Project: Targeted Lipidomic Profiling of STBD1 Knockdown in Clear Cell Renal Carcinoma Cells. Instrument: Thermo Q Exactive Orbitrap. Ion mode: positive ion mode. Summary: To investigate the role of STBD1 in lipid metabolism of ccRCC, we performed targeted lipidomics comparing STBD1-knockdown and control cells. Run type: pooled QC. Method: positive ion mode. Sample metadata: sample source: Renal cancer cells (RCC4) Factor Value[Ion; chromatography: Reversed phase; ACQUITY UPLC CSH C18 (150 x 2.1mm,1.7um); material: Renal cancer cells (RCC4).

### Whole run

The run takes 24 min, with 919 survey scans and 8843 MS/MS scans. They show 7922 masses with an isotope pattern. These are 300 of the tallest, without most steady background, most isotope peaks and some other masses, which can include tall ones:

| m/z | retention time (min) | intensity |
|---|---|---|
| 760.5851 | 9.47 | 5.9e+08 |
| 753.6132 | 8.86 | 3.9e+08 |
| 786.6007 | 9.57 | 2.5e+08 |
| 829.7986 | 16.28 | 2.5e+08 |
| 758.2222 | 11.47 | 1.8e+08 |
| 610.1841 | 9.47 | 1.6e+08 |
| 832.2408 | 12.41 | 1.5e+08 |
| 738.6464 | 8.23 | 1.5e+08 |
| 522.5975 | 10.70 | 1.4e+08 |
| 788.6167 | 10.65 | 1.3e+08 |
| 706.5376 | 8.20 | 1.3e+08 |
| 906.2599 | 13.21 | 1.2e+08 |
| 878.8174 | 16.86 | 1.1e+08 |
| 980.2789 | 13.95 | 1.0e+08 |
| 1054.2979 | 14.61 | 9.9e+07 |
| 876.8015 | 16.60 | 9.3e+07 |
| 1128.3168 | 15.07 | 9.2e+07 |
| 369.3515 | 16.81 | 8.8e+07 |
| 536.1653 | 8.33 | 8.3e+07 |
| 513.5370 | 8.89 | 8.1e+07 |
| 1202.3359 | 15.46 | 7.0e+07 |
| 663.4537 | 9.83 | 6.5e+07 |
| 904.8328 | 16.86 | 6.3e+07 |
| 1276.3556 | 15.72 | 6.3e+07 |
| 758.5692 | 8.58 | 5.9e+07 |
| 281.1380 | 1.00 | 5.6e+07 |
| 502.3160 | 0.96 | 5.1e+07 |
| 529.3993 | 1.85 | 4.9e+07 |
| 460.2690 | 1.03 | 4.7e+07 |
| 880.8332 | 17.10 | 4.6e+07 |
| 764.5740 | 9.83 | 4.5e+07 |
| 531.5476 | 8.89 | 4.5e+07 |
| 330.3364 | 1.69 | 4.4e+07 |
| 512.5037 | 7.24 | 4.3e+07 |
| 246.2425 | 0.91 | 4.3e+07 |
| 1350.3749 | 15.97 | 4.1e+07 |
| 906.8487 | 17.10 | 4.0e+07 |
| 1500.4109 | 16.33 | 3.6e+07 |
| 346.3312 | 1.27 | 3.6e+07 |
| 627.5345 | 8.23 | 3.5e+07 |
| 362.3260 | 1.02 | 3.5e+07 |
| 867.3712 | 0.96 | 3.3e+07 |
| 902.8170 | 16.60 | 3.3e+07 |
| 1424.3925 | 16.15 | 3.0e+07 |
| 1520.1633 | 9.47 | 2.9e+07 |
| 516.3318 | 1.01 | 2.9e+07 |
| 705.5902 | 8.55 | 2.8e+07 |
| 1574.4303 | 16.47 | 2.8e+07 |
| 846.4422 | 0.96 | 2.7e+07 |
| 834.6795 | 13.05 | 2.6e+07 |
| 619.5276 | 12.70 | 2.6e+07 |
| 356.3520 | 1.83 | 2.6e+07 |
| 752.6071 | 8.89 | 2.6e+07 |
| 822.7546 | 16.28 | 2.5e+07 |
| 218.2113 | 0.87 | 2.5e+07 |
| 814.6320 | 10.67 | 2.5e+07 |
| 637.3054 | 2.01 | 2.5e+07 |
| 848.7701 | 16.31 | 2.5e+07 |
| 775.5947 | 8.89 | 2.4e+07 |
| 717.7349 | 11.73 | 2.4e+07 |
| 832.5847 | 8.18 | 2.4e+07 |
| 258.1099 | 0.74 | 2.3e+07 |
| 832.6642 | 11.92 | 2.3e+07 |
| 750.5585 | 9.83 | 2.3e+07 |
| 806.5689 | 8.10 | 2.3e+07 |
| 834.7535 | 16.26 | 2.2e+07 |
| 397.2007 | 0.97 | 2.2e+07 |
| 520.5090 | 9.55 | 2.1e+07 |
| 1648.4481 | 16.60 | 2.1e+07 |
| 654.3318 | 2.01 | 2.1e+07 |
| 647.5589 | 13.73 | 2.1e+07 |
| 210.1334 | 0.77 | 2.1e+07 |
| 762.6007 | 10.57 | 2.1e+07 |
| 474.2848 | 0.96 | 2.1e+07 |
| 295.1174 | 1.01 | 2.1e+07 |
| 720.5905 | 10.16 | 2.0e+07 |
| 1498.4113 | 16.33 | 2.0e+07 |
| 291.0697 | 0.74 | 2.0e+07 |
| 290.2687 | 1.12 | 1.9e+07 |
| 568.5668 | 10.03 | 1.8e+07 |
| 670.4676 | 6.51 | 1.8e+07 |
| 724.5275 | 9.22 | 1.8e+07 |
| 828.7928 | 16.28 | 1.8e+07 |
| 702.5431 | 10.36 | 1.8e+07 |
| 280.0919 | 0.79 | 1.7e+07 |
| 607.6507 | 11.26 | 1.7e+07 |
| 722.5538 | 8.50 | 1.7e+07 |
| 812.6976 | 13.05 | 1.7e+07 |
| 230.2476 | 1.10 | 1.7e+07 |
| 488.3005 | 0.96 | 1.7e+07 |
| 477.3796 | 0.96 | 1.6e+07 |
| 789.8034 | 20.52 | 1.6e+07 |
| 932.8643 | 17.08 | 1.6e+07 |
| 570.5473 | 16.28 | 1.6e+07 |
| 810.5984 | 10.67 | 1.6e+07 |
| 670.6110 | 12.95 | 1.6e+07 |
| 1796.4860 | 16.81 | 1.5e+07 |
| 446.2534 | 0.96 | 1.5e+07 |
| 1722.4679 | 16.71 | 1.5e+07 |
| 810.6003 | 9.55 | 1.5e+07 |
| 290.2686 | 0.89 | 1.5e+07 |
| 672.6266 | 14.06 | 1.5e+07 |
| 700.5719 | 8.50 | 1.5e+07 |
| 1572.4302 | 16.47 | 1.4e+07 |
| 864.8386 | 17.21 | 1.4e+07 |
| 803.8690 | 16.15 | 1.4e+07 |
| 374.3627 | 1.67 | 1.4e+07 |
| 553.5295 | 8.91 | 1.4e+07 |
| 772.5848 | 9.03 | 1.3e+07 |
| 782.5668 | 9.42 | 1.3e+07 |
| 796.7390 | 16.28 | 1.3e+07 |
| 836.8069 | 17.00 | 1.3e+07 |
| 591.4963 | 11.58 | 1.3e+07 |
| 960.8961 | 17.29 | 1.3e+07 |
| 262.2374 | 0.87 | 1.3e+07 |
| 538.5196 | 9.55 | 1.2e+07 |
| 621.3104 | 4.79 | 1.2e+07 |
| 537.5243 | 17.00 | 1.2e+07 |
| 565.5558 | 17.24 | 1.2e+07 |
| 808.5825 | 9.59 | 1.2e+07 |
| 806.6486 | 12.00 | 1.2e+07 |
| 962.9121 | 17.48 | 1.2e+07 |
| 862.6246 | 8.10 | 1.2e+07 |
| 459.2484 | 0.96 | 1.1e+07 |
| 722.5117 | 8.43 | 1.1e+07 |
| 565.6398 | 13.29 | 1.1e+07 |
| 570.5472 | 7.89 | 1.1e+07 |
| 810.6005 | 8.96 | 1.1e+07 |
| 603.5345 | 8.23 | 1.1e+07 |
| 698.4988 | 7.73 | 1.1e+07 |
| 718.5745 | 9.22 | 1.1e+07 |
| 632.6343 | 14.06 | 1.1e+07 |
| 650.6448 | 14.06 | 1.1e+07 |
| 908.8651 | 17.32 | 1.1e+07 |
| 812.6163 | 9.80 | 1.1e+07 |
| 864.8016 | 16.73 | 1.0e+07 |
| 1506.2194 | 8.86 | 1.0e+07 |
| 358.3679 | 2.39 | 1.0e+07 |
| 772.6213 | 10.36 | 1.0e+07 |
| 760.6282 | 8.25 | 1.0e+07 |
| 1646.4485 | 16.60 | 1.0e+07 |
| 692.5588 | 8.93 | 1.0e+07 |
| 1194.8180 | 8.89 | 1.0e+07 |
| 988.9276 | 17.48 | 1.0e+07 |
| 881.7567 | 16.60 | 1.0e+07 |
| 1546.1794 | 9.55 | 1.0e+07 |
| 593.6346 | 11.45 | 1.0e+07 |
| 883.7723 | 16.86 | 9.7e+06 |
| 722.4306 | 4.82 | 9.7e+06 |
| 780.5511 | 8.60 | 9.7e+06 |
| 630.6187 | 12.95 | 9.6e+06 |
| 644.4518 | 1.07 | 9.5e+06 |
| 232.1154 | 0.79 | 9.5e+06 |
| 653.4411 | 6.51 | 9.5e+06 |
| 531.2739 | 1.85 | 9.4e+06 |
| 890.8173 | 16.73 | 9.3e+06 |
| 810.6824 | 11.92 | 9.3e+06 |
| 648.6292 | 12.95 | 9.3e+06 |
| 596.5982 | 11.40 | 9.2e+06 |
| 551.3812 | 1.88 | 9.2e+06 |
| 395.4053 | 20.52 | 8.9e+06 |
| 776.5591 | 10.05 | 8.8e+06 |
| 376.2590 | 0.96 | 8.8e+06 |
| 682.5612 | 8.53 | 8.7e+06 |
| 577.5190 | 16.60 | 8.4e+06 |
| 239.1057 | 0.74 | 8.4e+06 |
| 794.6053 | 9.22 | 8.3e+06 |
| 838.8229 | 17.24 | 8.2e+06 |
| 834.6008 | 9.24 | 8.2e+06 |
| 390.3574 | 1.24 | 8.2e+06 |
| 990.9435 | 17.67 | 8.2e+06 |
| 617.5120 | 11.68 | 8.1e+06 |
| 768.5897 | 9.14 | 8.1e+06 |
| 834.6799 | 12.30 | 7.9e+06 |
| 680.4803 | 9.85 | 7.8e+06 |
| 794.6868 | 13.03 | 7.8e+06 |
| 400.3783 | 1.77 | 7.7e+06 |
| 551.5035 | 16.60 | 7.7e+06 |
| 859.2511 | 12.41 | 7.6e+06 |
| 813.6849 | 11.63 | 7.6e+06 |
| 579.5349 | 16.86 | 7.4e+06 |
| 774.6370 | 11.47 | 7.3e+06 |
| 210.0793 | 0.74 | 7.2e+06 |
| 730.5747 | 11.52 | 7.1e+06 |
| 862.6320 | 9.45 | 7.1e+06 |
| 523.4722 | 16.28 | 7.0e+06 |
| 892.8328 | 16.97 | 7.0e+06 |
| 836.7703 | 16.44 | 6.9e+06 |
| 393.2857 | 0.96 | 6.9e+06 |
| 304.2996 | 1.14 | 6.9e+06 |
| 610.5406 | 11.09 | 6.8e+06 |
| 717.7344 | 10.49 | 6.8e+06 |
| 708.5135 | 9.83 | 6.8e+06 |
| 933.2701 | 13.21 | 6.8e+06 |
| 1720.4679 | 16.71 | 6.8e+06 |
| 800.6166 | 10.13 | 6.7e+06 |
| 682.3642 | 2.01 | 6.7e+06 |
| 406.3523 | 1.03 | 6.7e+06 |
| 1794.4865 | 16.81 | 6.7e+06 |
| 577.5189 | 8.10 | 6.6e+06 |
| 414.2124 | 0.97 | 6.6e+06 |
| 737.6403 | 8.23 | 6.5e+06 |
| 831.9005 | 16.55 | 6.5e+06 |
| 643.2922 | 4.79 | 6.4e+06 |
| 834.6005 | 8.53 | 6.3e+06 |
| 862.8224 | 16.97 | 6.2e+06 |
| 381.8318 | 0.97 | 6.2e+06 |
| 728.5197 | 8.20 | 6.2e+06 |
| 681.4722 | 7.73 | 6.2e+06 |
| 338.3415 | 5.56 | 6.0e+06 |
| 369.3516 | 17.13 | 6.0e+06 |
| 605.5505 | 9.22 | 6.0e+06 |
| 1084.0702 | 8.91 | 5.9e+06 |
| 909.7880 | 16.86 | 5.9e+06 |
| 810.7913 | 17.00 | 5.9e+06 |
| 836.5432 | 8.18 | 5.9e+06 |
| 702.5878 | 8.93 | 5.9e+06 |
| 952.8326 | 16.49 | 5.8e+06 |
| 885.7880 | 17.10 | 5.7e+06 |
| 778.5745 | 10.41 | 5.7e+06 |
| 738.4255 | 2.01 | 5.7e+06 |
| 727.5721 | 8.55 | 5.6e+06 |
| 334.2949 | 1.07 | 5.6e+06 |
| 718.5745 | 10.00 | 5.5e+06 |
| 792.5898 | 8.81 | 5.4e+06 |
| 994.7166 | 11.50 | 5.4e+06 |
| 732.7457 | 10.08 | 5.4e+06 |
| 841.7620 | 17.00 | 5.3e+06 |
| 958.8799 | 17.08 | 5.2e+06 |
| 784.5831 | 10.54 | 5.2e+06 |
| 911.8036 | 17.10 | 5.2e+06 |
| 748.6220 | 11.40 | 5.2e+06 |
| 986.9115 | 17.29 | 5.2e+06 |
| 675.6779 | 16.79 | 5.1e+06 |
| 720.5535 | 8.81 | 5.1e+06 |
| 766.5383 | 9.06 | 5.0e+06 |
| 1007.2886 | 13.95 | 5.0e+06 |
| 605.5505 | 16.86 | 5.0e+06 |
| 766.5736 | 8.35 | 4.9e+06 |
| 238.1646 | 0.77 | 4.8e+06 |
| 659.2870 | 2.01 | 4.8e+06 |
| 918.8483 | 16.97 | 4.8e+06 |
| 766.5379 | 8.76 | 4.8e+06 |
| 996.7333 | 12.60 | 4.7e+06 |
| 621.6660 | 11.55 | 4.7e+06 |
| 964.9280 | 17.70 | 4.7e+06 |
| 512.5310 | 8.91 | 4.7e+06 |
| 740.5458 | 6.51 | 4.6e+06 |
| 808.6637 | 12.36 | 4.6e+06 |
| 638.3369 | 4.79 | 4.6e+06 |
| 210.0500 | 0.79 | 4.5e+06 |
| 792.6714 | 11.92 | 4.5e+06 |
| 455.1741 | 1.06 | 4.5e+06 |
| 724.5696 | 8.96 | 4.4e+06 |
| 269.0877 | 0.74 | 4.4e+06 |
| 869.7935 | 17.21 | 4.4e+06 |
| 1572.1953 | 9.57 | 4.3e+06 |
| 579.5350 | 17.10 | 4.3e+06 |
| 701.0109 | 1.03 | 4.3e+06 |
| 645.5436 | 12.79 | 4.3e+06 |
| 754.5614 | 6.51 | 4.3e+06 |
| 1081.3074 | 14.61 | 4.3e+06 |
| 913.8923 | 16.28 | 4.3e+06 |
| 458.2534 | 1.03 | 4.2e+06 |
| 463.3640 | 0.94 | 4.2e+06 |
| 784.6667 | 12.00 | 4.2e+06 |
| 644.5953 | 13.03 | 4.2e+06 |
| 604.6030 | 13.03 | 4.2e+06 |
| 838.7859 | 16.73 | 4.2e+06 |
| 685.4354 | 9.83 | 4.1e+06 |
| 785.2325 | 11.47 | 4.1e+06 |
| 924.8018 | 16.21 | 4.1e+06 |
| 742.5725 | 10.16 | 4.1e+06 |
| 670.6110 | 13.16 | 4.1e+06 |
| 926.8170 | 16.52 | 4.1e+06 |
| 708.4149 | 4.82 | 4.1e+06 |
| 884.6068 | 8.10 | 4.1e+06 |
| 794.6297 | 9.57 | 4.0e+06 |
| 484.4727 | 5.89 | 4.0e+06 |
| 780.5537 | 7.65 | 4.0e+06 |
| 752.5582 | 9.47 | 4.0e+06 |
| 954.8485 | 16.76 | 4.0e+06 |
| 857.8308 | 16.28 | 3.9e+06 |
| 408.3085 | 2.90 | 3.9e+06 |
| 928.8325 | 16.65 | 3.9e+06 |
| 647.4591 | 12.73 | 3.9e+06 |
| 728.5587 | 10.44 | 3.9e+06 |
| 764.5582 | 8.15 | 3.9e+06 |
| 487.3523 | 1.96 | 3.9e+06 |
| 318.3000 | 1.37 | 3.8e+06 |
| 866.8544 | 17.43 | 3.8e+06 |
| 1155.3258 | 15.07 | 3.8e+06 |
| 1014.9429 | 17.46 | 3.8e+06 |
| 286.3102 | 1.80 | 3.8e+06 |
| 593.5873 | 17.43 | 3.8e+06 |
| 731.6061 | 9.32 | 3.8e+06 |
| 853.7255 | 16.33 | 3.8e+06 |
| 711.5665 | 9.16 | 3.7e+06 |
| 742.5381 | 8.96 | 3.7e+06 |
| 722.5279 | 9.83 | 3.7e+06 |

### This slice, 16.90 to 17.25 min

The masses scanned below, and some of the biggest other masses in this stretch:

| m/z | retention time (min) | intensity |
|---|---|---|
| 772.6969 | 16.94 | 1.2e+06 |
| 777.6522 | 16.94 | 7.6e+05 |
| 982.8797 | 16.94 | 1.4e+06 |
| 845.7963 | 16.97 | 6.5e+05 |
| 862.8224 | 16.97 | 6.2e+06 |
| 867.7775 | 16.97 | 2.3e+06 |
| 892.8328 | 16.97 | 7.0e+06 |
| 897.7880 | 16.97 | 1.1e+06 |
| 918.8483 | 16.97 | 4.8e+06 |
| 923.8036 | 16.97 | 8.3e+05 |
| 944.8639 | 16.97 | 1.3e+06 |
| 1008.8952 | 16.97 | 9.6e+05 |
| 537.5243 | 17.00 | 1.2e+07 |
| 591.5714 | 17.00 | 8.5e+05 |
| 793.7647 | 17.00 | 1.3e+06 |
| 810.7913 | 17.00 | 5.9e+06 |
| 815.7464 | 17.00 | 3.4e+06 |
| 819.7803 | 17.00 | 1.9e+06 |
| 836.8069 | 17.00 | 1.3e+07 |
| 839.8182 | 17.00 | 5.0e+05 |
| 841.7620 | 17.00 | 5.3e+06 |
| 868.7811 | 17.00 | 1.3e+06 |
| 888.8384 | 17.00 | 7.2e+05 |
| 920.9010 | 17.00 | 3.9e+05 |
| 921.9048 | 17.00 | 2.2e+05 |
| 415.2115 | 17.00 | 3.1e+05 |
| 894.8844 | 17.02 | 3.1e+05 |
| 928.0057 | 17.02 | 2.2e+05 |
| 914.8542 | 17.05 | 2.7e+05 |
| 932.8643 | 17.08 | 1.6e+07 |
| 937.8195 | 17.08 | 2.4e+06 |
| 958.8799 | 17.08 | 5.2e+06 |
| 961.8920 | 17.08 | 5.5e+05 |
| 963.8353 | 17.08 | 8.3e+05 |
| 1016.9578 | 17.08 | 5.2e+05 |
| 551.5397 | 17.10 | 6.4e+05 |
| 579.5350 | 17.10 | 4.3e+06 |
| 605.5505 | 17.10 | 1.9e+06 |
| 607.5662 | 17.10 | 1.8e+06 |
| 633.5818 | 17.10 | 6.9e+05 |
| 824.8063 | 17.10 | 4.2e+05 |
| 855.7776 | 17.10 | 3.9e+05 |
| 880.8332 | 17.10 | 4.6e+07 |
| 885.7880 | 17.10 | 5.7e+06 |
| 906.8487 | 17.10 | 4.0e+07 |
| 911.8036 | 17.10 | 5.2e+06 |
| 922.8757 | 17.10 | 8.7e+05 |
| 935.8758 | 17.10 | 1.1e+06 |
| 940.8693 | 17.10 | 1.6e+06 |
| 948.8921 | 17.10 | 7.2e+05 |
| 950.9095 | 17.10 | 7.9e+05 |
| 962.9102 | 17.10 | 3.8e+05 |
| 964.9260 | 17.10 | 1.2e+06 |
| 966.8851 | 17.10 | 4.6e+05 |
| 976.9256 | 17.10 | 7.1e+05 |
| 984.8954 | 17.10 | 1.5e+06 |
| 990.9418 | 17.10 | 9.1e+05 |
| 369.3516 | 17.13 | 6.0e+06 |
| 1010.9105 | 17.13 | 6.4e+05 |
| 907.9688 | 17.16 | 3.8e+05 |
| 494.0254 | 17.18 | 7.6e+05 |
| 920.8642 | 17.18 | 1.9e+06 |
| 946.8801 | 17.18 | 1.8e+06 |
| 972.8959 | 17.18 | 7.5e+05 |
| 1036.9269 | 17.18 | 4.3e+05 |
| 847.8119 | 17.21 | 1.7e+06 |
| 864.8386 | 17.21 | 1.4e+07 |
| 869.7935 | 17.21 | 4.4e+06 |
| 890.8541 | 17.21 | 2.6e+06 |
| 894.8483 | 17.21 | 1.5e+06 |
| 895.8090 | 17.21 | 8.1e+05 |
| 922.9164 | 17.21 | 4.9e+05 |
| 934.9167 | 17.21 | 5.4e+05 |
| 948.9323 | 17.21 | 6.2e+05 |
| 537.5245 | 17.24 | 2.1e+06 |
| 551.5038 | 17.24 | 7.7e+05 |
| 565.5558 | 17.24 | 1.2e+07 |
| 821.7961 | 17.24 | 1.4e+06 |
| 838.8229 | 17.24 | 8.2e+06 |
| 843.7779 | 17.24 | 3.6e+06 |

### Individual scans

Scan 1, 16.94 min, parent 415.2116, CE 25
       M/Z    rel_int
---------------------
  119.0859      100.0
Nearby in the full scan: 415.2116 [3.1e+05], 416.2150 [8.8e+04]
The ion is C24H31O6+.
Ranked candidates:
Schizandrin, COc1cc2c(c(OC)c1OC)-c1c(cc(OC)c(OC)c1OC)CC(C)(O)C(C)C2 as [M+H-H2O]+ 0.27
CCc1ccc(C2OC3COC(c4ccc(CC)cc4)OC3C(C(O)CO)O2)cc1 as [M+H]+ 0.04
not listed 0.69

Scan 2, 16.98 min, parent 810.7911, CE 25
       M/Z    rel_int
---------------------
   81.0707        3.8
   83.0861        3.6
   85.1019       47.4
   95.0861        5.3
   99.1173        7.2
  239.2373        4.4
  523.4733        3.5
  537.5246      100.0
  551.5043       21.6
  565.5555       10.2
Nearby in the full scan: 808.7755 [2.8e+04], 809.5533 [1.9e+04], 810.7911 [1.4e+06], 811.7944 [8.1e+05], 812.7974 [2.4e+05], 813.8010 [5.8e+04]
Assigned ions: 99.1173 C7H15+, 85.1019 C6H13+. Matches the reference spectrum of TG O-48:0: C51H100O5, ion [M+NH4]+.

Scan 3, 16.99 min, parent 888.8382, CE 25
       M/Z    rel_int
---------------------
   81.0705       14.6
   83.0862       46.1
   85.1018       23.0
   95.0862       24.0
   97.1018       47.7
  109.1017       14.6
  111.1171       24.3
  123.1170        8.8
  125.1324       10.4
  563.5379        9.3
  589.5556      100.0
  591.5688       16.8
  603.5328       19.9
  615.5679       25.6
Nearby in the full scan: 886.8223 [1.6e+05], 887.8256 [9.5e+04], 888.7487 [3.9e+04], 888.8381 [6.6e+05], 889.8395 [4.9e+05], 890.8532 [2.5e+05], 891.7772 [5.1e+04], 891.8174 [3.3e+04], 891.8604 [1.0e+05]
Peaks explained: 111.1171 C8H15+, 97.1018 C7H13+, 95.0862 C7H11+, 85.1018 C6H13+, 83.0862 C6H11+, 81.0705 C6H9+. The ion is C57H110NO5+.

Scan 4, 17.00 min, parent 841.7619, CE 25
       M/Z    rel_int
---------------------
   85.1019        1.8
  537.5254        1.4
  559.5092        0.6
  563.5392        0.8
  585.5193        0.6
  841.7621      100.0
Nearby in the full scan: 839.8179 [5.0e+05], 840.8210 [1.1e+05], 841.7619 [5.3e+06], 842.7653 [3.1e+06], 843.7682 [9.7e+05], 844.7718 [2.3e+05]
Fragments: 563.5392 C35H72NaO3+, 537.5254 C35H69O3+, 85.1019 C6H13+. Ion C53H102NaO5+, likely [M+Na]+ of C53H102O5; structure open.

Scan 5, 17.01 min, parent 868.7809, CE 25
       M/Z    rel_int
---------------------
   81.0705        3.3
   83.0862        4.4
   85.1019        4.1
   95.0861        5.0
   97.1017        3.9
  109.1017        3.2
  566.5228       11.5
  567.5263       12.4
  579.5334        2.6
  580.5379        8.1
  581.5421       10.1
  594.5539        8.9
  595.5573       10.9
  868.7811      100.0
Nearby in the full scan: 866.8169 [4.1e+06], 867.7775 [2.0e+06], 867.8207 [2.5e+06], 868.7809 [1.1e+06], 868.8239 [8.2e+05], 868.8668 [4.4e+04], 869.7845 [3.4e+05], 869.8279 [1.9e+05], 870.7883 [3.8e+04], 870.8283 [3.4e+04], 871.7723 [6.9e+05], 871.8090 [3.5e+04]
By mass alone: 97.1017 C7H13+, 95.0861 C7H11+, 85.1019 C6H13+, 83.0862 C6H11+, 81.0705 C6H9+. Formula: undetermined. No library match.

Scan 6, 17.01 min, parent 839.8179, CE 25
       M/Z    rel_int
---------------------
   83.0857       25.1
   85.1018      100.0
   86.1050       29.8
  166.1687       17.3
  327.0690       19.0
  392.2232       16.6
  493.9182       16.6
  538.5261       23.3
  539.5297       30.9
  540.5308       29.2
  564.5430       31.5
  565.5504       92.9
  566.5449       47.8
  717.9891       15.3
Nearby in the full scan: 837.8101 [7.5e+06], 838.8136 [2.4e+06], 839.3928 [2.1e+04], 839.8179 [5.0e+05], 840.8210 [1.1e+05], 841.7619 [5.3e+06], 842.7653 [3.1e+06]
By mass alone: 85.1018 C6H13+, 83.0857 C6H11+. Formula: undetermined. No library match.

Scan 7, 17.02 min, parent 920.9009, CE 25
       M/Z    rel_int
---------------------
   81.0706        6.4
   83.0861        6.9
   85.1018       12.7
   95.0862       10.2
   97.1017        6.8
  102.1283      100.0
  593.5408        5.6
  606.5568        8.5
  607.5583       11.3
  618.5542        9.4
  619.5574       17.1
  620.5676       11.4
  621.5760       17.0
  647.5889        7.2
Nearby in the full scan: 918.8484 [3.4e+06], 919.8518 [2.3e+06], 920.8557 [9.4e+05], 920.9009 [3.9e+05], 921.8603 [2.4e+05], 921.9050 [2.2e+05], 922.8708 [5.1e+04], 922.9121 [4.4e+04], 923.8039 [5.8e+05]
By mass alone: 102.1283 C6H16N+, 97.1017 C7H13+, 95.0862 C7H11+, 85.1018 C6H13+, 83.0861 C6H11+. Formula: undetermined. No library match. The spectrum may be mixed.

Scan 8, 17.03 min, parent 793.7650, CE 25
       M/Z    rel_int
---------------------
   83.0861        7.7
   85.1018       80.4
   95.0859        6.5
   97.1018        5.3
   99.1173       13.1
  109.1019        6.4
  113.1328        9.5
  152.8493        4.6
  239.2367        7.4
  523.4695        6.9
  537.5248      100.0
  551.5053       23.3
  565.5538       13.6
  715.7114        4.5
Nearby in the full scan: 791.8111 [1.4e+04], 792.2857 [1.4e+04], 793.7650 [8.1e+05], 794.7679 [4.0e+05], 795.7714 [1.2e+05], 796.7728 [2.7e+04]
Comes out with scan 2, and together they fit one molecule, C51H100O5, as [M+NH4]+ there and [M+H]+ here. That would make the ion C51H101O5+.

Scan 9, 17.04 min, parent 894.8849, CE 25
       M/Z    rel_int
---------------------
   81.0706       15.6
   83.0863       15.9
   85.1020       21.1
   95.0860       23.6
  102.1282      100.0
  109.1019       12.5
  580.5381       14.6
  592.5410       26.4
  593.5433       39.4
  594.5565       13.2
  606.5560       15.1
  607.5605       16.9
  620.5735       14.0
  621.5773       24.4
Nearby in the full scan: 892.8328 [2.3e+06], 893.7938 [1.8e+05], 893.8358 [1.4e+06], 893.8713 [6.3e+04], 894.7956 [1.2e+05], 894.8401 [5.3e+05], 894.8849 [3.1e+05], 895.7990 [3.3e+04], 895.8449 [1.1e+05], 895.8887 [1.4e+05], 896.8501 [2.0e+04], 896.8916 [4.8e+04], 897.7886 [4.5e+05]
Ion formula probably C57H116NO5+. This scan alone may not settle the call. The spectrum may be mixed.

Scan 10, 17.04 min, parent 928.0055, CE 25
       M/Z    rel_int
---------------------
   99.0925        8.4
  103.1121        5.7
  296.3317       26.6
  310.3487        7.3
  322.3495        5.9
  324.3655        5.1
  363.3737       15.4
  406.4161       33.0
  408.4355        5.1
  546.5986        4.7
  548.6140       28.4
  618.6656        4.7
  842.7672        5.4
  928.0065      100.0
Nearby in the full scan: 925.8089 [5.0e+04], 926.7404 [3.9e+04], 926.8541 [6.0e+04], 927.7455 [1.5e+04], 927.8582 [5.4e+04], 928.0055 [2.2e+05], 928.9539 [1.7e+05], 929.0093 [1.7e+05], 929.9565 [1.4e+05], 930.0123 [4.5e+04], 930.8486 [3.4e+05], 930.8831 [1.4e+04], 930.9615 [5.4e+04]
By mass alone: 103.1121 C6H15O+, 99.0925 C5H11N2+. Formula: undetermined. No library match.

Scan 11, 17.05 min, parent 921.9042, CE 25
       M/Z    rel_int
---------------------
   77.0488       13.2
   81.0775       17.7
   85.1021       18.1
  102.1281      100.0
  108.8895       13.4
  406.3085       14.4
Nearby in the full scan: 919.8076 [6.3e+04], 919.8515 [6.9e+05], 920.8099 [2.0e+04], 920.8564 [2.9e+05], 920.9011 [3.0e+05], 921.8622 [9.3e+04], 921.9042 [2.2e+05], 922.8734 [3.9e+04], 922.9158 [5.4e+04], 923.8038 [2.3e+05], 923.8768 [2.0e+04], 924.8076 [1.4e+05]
By mass alone: 102.1281 C6H16N+, 85.1021 C6H13+. Formula: undetermined. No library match.

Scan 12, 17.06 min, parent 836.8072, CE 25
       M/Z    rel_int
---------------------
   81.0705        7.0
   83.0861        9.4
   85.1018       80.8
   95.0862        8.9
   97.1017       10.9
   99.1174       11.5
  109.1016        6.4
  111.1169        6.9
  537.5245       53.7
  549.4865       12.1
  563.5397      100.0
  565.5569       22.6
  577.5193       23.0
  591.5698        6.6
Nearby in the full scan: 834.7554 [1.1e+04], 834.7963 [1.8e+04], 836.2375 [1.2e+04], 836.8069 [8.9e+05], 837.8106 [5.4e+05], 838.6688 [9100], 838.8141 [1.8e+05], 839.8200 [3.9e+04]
Comes out with scan 4, and together they fit one molecule, C53H102O5, as [M+Na]+ there and [M+NH4]+ here. The ion is then C53H106NO5+.

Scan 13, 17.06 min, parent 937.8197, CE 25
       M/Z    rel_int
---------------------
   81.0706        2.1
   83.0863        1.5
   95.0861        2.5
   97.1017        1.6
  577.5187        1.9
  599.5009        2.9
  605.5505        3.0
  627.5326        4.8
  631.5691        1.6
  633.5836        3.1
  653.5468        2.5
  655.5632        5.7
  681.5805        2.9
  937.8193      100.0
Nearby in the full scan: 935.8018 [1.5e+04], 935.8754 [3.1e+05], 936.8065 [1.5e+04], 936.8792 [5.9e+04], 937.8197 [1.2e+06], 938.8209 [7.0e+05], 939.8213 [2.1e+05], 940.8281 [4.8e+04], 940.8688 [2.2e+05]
Ion formula probably C59H110NaO6+. Class: Glycerolipids. This scan alone may not settle the call.

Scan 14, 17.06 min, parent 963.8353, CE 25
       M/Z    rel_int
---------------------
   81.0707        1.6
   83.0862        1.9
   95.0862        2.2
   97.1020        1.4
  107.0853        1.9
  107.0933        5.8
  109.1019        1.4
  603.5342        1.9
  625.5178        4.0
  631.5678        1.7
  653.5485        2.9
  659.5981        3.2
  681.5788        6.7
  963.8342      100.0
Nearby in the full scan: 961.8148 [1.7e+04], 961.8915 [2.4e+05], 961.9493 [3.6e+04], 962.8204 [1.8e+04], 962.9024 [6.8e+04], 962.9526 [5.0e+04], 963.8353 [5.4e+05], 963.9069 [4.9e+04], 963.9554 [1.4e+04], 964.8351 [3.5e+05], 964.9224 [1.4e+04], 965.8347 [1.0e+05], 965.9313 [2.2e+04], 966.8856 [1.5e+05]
Peaks explained: 625.5178 C39H70NaO4+, 603.5342 C37H72NaO4+, 107.0853 C8H11+, 95.0862 C7H11+, 83.0862 C6H11+, 81.0707 C6H9+. The ion is C61H112NaO6+.

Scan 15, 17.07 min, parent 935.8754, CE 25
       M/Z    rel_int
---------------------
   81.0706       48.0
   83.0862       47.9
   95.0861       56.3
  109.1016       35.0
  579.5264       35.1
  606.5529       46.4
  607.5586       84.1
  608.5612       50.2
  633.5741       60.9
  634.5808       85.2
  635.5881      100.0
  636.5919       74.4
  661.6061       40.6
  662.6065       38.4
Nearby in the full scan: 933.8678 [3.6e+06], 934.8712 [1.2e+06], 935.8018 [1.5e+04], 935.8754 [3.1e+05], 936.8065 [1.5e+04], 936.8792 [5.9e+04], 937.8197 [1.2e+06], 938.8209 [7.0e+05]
Ion formula probably C58H115N2O6+. This ion alone may not settle the call.

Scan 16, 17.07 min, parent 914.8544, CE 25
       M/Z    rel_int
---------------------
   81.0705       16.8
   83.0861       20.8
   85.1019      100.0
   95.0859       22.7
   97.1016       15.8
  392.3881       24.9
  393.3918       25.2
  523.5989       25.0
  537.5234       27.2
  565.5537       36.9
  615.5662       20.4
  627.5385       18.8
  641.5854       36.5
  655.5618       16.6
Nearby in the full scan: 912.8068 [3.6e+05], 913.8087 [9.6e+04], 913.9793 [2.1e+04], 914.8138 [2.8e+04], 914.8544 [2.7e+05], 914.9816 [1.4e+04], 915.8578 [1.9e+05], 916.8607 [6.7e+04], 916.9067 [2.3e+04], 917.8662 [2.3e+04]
Ion formula probably C59H112NO5+. This ion alone may not settle the call.

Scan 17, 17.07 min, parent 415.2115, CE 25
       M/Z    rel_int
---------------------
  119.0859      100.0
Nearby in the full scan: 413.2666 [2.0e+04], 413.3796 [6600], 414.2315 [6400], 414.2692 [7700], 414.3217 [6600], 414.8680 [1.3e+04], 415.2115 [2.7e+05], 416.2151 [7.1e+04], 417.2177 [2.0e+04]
The ion is C24H31O6+.

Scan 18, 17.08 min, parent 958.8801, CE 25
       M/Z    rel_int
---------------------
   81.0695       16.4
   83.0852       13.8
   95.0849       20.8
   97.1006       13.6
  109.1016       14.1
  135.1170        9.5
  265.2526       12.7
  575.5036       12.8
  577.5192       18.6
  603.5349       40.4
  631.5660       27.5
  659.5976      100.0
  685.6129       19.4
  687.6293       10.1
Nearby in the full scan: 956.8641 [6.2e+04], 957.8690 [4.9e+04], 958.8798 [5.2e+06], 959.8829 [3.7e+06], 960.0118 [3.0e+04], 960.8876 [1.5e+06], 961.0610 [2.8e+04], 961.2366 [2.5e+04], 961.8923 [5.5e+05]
Assigned ions: 109.1016 C8H13+, 81.0695 C6H9+. Lipid: TG 58:3 (C61H112O6, [M+NH4]+).

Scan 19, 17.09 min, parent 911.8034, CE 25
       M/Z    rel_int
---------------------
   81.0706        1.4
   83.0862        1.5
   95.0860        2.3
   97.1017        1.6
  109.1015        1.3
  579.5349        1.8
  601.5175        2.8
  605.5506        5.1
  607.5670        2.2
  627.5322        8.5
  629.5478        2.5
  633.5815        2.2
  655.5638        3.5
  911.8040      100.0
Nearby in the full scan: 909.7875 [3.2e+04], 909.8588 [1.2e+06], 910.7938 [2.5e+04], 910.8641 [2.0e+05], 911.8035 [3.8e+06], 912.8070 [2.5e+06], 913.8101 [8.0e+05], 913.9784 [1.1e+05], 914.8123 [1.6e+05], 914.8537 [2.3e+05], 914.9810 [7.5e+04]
Fragments: 605.5506 C37H74NaO4+, 601.5175 C37H70NaO4+. Ion formula probably C57H108NaO6+.

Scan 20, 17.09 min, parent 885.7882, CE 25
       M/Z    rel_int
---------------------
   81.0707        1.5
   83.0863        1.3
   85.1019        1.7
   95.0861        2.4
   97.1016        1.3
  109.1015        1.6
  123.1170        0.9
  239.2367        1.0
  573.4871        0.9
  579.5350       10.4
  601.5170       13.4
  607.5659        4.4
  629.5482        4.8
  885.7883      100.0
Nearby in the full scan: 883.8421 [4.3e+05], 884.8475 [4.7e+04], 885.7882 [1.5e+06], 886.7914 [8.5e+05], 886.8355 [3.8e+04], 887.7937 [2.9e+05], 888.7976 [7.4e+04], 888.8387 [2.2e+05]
Fragment formulas: 607.5659 C37H76NaO4+, 579.5350 C35H72NaO4+, 95.0861 C7H11+. The ion is C55H106NaO6+. Class: Glycerolipids.

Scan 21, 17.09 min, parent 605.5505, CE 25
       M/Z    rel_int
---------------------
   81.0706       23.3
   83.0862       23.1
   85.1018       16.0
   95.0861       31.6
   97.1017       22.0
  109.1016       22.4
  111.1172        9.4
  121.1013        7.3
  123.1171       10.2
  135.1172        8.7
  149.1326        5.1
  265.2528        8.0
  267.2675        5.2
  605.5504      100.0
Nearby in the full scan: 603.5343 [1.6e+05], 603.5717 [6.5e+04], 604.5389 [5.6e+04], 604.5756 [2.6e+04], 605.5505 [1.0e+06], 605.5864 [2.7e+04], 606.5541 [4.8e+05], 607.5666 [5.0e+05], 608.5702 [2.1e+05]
Comes out with scan 13, whose fragments include this mass, so it may be a piece broken off in the ion source. Without that clue: The ion is C39H73O4+. Class: Glycerolipids.

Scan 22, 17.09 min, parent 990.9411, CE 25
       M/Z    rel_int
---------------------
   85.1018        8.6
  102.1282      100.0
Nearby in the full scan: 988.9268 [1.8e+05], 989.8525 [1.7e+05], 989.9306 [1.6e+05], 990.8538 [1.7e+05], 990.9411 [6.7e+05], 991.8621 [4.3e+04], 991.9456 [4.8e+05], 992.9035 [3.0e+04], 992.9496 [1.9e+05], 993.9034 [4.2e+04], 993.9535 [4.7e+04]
Ion formula probably C63H124NO6+.

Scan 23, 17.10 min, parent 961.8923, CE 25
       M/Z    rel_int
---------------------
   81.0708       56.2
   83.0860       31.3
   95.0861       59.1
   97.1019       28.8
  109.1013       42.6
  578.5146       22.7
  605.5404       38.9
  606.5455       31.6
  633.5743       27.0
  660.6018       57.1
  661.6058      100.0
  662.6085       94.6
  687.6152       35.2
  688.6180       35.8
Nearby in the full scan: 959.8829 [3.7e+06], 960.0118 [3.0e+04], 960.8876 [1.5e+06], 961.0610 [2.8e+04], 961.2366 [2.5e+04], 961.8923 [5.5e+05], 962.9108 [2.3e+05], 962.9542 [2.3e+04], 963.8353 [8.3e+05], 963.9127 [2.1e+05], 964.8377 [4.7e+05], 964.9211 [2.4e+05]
Ion formula probably C60H117N2O6+. This ion alone may not settle the call.

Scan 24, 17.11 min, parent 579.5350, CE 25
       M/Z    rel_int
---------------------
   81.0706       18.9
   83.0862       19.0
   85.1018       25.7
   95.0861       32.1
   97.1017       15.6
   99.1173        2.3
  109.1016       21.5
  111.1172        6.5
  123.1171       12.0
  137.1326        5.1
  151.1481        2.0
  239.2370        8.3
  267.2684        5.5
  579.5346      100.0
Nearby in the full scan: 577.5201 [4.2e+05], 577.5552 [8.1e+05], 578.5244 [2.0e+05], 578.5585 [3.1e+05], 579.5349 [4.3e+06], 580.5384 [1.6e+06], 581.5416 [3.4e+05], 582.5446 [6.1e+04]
Comes out with scan 19, whose fragments include this mass, so it may be a piece broken off in the ion source. From this scan alone: Peaks explained: 109.1016 C8H13+, 95.0861 C7H11+, 85.1018 C6H13+, 83.0862 C6H11+. The ion is C37H71O4+.

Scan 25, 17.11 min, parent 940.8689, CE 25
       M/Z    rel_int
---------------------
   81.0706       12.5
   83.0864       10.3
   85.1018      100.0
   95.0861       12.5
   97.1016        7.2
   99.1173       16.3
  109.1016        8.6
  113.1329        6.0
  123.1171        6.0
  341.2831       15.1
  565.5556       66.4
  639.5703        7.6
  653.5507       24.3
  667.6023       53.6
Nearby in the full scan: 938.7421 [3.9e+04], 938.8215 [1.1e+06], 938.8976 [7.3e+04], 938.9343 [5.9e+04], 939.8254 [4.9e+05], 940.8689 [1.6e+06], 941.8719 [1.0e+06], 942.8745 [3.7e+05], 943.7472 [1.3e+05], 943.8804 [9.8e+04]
Assigned ions: 109.1016 C8H13+, 99.1173 C7H15+, 95.0861 C7H11+, 85.1018 C6H13+, 83.0864 C6H11+, 81.0706 C6H9+. Ion C61H114NO5+, likely [M+NH4]+ of C61H110O5; structure open.

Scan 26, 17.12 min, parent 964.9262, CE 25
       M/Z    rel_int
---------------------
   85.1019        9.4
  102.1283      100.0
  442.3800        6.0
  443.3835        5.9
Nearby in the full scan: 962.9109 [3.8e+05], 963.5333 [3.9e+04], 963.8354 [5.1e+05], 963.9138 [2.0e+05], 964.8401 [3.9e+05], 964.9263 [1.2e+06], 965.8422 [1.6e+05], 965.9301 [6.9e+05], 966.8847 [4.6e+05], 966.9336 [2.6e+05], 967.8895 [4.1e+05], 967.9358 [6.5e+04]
By mass alone: 102.1283 C6H16N+, 85.1019 C6H13+. Formula: undetermined. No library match.

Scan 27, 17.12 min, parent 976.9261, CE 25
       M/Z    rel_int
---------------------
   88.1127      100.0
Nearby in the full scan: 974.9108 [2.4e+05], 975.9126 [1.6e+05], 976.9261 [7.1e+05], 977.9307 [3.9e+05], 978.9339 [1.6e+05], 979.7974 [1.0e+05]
Ion formula probably C62H122NO6+.

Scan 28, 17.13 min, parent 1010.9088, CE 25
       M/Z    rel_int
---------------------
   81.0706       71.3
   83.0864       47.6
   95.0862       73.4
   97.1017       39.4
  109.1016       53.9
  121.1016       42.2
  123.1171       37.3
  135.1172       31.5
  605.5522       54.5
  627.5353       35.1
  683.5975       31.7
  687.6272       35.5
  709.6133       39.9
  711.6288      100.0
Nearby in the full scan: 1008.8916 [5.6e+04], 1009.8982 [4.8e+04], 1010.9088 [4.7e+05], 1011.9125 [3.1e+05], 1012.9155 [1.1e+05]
Assigned product ions: 605.5522 C39H73O4+, 95.0862 C7H11+, 81.0706 C6H9+. Ion formula probably C65H120NO6+.

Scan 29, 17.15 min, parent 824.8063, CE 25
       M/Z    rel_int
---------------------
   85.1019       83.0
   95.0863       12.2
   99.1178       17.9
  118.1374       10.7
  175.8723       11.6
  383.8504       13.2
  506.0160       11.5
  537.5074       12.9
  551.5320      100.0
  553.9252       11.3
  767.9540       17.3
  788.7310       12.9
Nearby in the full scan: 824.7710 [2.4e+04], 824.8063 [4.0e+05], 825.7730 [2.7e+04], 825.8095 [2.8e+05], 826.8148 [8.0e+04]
The ion is C52H106NO5+. This scan alone may not settle the call.

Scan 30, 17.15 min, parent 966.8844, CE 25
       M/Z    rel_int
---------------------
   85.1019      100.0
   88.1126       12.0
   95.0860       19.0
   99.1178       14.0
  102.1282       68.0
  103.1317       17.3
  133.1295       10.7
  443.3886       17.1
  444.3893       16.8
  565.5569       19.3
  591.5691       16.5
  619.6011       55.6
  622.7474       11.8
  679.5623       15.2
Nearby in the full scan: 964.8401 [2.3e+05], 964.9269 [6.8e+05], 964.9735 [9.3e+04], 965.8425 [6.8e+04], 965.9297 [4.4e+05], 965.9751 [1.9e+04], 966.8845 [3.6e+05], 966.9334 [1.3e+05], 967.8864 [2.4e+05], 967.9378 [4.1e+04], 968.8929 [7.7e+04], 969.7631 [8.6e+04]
Ion formula probably C63H116NO5+.

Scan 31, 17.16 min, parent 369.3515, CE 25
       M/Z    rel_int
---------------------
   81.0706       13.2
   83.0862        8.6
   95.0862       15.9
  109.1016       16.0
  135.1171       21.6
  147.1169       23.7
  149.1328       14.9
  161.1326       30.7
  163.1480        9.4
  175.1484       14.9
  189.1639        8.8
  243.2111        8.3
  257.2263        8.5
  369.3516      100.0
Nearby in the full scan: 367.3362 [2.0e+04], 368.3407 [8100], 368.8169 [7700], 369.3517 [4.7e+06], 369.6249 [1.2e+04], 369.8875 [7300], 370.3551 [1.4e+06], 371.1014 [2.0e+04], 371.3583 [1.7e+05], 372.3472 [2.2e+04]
Fragment formulas: 161.1326 C12H17+, 147.1169 C11H15+. [M+H-H2O]+ of C27H46O; best candidate, uncertain: Cholesterol, CC(C)CCCC(C)C1CCC2C3CC=C4CC(O)CCC4(C)C3CCC12C.
Ranked candidates for C27H46O [M+H-H2O]+:
Cholesterol, CC(C)CCCC(C)C1CCC2C3CC=C4CC(O)CCC4(C)C3CCC12C 0.55
not listed 0.45

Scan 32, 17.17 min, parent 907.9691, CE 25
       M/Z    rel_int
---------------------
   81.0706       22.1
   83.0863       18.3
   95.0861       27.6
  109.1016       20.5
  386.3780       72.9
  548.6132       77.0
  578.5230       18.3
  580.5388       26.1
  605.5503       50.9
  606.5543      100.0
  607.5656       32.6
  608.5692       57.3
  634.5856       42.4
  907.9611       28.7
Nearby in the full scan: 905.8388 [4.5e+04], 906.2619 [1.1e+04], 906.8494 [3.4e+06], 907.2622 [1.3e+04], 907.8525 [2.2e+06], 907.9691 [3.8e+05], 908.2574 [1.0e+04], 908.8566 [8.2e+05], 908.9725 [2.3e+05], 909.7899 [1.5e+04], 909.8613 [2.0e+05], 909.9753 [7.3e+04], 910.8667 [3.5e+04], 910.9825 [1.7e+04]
By mass alone: 109.1016 C8H13+, 95.0861 C7H11+, 83.0863 C6H11+, 81.0706 C6H9+. Formula: undetermined. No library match. The spectrum may be mixed.

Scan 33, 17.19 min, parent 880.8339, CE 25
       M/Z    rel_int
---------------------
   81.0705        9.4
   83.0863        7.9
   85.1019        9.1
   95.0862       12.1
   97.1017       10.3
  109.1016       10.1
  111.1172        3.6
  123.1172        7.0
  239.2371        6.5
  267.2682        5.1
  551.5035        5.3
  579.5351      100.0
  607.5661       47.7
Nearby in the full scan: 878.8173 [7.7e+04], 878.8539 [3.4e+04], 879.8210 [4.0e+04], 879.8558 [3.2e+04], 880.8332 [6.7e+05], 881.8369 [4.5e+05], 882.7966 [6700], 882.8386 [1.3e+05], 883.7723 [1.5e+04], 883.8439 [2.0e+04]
Fragment formulas: 109.1016 C8H13+, 97.1017 C7H13+, 95.0862 C7H11+. Level 3: TG 52:0 | C55H106O6 | [M+NH4]+. Sum composition; the individual chains are not resolved.

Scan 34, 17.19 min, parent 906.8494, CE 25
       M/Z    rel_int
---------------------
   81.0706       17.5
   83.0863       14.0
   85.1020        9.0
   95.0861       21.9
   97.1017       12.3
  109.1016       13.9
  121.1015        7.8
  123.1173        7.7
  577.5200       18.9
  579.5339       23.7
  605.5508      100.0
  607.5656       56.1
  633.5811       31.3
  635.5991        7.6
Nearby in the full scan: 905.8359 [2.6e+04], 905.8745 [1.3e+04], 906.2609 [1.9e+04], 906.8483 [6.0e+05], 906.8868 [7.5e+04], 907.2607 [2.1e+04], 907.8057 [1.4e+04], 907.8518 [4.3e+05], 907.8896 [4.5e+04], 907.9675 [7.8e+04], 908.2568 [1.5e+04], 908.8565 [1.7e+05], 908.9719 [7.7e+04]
[M+NH4]+ of TG 54:1, C57H108O6 (rule-based lipid annotation). Sum composition; the individual chains are not resolved.

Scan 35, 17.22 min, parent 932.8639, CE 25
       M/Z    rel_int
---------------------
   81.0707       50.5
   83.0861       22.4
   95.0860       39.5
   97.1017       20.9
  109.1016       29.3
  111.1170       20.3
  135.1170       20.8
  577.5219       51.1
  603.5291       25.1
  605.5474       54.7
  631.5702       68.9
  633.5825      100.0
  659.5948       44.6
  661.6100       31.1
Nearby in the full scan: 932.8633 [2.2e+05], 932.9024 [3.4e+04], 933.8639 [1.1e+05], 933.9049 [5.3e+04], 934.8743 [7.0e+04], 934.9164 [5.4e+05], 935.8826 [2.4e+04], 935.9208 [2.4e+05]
Fragment formulas: 633.5825 C41H77O4+, 631.5702 C41H75O4+, 577.5219 C37H69O4+. triacylglycerol; TG 56:2; C59H110O6; [M+NH4]+.

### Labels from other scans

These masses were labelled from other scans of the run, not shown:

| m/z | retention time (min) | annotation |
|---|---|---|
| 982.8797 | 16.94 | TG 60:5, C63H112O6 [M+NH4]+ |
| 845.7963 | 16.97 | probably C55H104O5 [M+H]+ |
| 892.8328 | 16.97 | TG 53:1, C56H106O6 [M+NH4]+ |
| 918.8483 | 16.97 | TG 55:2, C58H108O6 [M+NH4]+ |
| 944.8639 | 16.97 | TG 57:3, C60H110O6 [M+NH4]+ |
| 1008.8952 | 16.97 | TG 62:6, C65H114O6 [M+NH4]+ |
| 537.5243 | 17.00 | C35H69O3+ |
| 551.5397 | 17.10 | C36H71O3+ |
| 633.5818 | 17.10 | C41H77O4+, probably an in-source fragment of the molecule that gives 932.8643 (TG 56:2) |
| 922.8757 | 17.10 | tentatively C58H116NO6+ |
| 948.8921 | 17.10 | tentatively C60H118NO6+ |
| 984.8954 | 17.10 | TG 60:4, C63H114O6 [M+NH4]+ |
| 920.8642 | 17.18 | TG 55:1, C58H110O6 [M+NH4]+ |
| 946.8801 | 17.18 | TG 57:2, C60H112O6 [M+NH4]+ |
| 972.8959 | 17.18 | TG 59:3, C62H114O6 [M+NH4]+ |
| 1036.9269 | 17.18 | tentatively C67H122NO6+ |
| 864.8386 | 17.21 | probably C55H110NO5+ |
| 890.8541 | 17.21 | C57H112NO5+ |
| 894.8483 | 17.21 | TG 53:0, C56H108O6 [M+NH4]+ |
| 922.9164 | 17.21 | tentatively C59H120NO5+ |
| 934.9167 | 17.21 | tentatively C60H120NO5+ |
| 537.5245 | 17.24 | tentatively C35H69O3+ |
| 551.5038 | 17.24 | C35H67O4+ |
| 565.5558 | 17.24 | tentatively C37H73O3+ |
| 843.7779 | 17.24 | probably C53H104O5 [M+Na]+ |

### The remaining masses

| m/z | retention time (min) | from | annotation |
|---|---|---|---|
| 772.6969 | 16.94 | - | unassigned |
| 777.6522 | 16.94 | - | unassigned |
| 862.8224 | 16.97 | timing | probably [M+NH4]+ of the molecule that gives 845.7963 (C55H104O5) |
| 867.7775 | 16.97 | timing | probably [M+Na]+ of the molecule that gives 845.7963 (C55H104O5) |
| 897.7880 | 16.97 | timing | probably [M+Na]+ of the molecule that gives 892.8328 (TG 53:1) |
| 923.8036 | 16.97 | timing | probably [M+Na]+ of the molecule that gives 918.8483 (TG 55:2) |
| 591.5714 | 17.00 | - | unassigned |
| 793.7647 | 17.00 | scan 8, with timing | probably [M+H]+ of the molecule that gives 810.7913 (putatively TG O-48:0) |
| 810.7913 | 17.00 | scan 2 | putatively TG O-48:0, C51H100O5 [M+NH4]+ |
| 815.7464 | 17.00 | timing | probably [M+Na]+ of the molecule that gives 810.7913 (putatively TG O-48:0) |
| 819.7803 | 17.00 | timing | probably [M+H]+ of the molecule that gives 841.7620 (C53H102O5) |
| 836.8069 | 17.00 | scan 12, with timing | probably [M+NH4]+ of the molecule that gives 841.7620 (C53H102O5) |
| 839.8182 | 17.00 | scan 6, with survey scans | probably an isotope peak of 836.8069 |
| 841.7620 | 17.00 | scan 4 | probably C53H102O5 [M+Na]+ |
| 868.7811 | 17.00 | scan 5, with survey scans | probably an isotope peak of 867.7775 |
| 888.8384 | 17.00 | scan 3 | C57H110NO5+ |
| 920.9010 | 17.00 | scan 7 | unassigned |
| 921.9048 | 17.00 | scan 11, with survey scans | probably an isotope peak of 920.9010 |
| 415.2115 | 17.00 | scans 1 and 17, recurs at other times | C24H31O6+ (perhaps background, or a peak's tail) |
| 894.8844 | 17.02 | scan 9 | tentatively C57H116NO5+ (the spectrum may be mixed) |
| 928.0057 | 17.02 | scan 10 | unassigned |
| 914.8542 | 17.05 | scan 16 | tentatively C59H112NO5+ |
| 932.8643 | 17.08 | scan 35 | TG 56:2, C59H110O6 [M+NH4]+ |
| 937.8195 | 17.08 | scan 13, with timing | probably [M+Na]+ of the molecule that gives 932.8643 (TG 56:2) |
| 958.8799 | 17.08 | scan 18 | TG 58:3, C61H112O6 [M+NH4]+ |
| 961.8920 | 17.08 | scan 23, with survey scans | probably an isotope peak of 958.8799, and not the ion that its scan alone suggests |
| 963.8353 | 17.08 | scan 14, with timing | probably [M+Na]+ of the molecule that gives 958.8799 (TG 58:3) |
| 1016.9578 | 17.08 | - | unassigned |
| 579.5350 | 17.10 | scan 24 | C37H71O4+ |
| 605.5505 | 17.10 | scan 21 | C39H73O4+ |
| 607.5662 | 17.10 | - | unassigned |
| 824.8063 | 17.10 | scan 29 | probably C52H106NO5+ |
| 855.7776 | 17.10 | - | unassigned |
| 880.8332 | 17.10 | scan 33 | TG 52:0, C55H106O6 [M+NH4]+ |
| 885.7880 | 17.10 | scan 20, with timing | probably [M+Na]+ of the molecule that gives 880.8332 (TG 52:0) |
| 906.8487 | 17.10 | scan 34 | TG 54:1, C57H108O6 [M+NH4]+ |
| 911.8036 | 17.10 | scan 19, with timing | probably [M+Na]+ of the molecule that gives 906.8487 (TG 54:1) |
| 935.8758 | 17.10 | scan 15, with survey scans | probably an isotope peak of 932.8643, and not the ion that its scan alone suggests |
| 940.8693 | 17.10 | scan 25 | probably C61H110O5 [M+NH4]+ |
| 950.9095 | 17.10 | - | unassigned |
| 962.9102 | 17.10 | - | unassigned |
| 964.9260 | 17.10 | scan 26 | unassigned |
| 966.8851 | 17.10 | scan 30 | tentatively C63H116NO5+ |
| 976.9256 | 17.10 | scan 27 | tentatively C62H122NO6+ |
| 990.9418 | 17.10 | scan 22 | tentatively C63H124NO6+ |
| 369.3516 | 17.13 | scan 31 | tentatively Cholesterol, C27H46O [M+H-H2O]+ |
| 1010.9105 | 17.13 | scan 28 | tentatively C65H120NO6+ |
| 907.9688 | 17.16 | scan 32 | unassigned |
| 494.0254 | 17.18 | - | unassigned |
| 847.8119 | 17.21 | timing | probably [M+H]+ of the molecule that gives 864.8386 (C55H106O5) |
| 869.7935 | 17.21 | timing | probably [M+Na]+ of the molecule that gives 864.8386 (C55H106O5) |
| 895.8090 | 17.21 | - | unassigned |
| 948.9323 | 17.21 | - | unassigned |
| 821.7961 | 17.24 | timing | probably [M+H]+ of the molecule that gives 843.7779 (C53H104O5) |
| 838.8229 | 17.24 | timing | probably [M+NH4]+ of the molecule that gives 843.7779 (C53H104O5) |

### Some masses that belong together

- At 16.97 min, 2 masses probably come from one molecule, TG 53:1 (C56H106O6): 892.8328 [M+NH4]+ and 897.7880 [M+Na]+.
- At 16.97 min, 2 masses probably come from one molecule, TG 55:2 (C58H108O6): 918.8483 [M+NH4]+ and 923.8036 [M+Na]+.
- At 16.97 min, 3 masses probably come from one molecule, C55H104O5: 845.7963 [M+H]+, 867.7775 [M+Na]+ and 862.8224 [M+NH4]+.
- At 17.00 min, 3 masses probably come from one molecule, putatively TG O-48:0 (C51H100O5): 810.7913 [M+NH4]+, 793.7647 [M+H]+ and 815.7464 [M+Na]+.
- At 17.00 min, 3 masses probably come from one molecule, C53H102O5: 841.7620 [M+Na]+, 819.7803 [M+H]+ and 836.8069 [M+NH4]+.
- At 17.08 min, 3 masses probably come from one molecule, TG 56:2 (C59H110O6): 932.8643 [M+NH4]+, 937.8195 [M+Na]+ and 633.5818 fragment.
- At 17.08 min, 2 masses probably come from one molecule, TG 58:3 (C61H112O6): 958.8799 [M+NH4]+ and 963.8353 [M+Na]+.
- At 17.10 min, 2 masses probably come from one molecule, TG 52:0 (C55H106O6): 880.8332 [M+NH4]+ and 885.7880 [M+Na]+.
- At 17.10 min, 2 masses probably come from one molecule, TG 54:1 (C57H108O6): 906.8487 [M+NH4]+ and 911.8036 [M+Na]+.
- At 17.21 min, 3 masses probably come from one molecule, C55H106O5: 864.8386 [M+NH4]+, 847.8119 [M+H]+ and 869.7935 [M+Na]+.
- At 17.24 min, 3 masses probably come from one molecule, C53H104O5: 843.7779 [M+Na]+, 821.7961 [M+H]+ and 838.8229 [M+NH4]+.